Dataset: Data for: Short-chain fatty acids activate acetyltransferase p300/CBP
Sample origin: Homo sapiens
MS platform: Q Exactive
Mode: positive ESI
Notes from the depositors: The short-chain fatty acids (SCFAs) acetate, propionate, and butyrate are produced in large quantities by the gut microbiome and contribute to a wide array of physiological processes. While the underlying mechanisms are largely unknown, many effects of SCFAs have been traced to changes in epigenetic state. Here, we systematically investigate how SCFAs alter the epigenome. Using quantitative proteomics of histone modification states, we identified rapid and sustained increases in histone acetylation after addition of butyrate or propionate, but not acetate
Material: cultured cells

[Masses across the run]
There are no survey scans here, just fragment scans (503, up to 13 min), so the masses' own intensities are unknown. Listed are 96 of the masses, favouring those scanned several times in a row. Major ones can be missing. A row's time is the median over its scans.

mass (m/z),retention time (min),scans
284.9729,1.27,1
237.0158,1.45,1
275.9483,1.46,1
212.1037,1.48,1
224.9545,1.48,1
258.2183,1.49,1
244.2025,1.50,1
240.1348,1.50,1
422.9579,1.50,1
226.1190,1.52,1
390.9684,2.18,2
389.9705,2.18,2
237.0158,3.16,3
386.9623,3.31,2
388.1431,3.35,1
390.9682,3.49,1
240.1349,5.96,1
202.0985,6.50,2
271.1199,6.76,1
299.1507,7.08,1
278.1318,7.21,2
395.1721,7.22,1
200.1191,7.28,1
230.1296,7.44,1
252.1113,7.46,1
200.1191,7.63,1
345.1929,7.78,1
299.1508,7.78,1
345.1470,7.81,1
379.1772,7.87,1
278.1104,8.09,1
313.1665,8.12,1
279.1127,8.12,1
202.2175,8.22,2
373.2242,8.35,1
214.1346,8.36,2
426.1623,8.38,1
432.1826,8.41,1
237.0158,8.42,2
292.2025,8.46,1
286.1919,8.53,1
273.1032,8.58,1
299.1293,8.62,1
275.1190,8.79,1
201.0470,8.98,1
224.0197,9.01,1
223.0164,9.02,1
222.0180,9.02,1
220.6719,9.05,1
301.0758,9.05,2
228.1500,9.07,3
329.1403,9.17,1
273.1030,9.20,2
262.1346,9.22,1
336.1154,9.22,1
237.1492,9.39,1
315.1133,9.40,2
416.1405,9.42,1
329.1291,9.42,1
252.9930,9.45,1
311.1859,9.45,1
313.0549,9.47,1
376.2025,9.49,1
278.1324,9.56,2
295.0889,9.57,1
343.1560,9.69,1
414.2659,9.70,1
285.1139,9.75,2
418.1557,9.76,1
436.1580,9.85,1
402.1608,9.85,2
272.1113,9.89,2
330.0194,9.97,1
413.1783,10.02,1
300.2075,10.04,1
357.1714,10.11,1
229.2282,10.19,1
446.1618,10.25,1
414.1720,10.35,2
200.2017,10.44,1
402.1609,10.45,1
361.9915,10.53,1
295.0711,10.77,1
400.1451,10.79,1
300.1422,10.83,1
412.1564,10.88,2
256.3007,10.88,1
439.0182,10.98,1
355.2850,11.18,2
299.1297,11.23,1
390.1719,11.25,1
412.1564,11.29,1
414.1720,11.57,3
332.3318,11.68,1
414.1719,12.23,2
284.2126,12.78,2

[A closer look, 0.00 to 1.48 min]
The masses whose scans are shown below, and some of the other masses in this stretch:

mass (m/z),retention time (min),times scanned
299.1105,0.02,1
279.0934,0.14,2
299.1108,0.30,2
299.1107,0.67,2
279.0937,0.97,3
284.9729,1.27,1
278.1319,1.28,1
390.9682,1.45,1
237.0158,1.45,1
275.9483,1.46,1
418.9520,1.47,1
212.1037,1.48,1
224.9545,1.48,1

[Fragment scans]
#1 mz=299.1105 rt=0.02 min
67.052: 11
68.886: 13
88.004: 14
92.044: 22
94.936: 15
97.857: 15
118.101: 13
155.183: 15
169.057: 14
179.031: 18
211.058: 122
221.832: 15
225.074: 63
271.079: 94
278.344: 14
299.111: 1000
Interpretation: [M+Na]+ of C12H20O7; best candidate, uncertain: Triethyl citrate, CCOC(=O)CC(O)(CC(=O)OCC)C(=O)OCC. A better scan would help confirm this. (p = 0.63).
Peak formulas, by exact mass: 179.031 C7H8NaO4+; 211.058 C8H12NaO5+; 225.074 C9H14NaO5+; 271.079 C10H16NaO7+; 299.111 C12H20NaO7+ (precursor)
Structure candidates for C12H20O7 [M+Na]+, most likely first: Triethyl citrate, CCOC(=O)CC(O)(CC(=O)OCC)C(=O)OCC 0.63; none of these 0.37

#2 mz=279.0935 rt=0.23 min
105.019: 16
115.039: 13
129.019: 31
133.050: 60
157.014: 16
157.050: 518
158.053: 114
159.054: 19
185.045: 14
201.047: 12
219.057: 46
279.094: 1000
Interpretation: Tentative composition C18H16OP+.

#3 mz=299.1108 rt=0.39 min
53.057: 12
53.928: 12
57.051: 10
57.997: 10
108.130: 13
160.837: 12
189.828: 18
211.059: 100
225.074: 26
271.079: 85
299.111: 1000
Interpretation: [M+Na]+ of C12H20O7; best candidate, uncertain: Triethyl citrate, CCOC(=O)CC(O)(CC(=O)OCC)C(=O)OCC. (p = 0.66). Likely class: Carboxylic acids and derivatives. A better scan would help confirm this.
Peak formulas, by exact mass: 211.059 C8H12NaO5+; 225.074 C9H14NaO5+; 271.079 C10H16NaO7+; 299.111 C12H20NaO7+ (precursor)
Structure candidates for C12H20O7 [M+Na]+, most likely first: Triethyl citrate, CCOC(=O)CC(O)(CC(=O)OCC)C(=O)OCC 0.66; none of these 0.34

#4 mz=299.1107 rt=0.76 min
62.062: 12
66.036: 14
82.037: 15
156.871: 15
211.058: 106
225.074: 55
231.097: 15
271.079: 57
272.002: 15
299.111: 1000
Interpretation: [M+Na]+ of C12H20O7, probably Triethyl citrate, CCOC(=O)CC(O)(CC(=O)OCC)C(=O)OCC. (p = 0.90). Likely class: Carboxylic acids and derivatives.
Peak formulas, by exact mass: 211.058 C8H12NaO5+; 225.074 C9H14NaO5+; 299.111 C12H20NaO7+ (precursor)
Structure candidates for C12H20O7 [M+Na]+, most likely first: Triethyl citrate, CCOC(=O)CC(O)(CC(=O)OCC)C(=O)OCC 0.90; none of these 0.10

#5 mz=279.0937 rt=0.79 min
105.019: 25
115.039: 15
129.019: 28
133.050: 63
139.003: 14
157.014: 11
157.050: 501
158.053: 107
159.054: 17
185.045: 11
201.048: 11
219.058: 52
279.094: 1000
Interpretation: Tentative composition C18H16OP+.

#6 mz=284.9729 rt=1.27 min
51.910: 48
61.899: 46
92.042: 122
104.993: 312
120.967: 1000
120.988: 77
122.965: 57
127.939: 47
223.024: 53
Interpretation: Probably not a sample metabolite as such: salt cluster ion, C4H9O8PNa3+. (p = 0.97)

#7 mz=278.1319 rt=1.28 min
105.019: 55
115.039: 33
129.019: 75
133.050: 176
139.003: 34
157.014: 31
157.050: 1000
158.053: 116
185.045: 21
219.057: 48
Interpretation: Tentative composition C12H21O7+. The selected precursor is its M+1 isotope peak. (p = 0.70)

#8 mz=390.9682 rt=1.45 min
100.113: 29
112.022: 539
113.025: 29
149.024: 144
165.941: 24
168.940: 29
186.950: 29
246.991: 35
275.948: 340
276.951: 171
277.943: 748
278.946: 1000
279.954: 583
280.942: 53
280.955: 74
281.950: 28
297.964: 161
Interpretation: Likely inorganic or metal-containing ion. (p = 0.80)

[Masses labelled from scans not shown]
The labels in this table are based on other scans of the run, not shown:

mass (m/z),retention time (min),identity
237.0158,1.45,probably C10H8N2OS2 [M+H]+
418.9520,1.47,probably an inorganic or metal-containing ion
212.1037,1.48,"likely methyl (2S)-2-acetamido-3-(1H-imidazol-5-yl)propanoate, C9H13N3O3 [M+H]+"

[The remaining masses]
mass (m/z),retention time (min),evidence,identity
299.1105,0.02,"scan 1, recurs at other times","tentatively Triethyl citrate, C12H20O7 [M+Na]+, usually a lab contaminant (perhaps background, or a peak's tail)"
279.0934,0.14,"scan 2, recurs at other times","tentatively C18H16OP+ (perhaps background, or a peak's tail)"
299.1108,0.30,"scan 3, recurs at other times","tentatively Triethyl citrate, C12H20O7 [M+Na]+, usually a lab contaminant (perhaps background, or a peak's tail)"
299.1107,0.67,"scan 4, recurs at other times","likely Triethyl citrate, C12H20O7 [M+Na]+, usually a lab contaminant (perhaps background, or a peak's tail)"
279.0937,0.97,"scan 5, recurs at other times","tentatively C18H16OP+ (perhaps background, or a peak's tail)"
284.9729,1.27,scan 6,probably a salt cluster ion
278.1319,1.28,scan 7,perhaps an isotope peak of C12H21O7+
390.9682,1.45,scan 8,probably an inorganic or metal-containing ion
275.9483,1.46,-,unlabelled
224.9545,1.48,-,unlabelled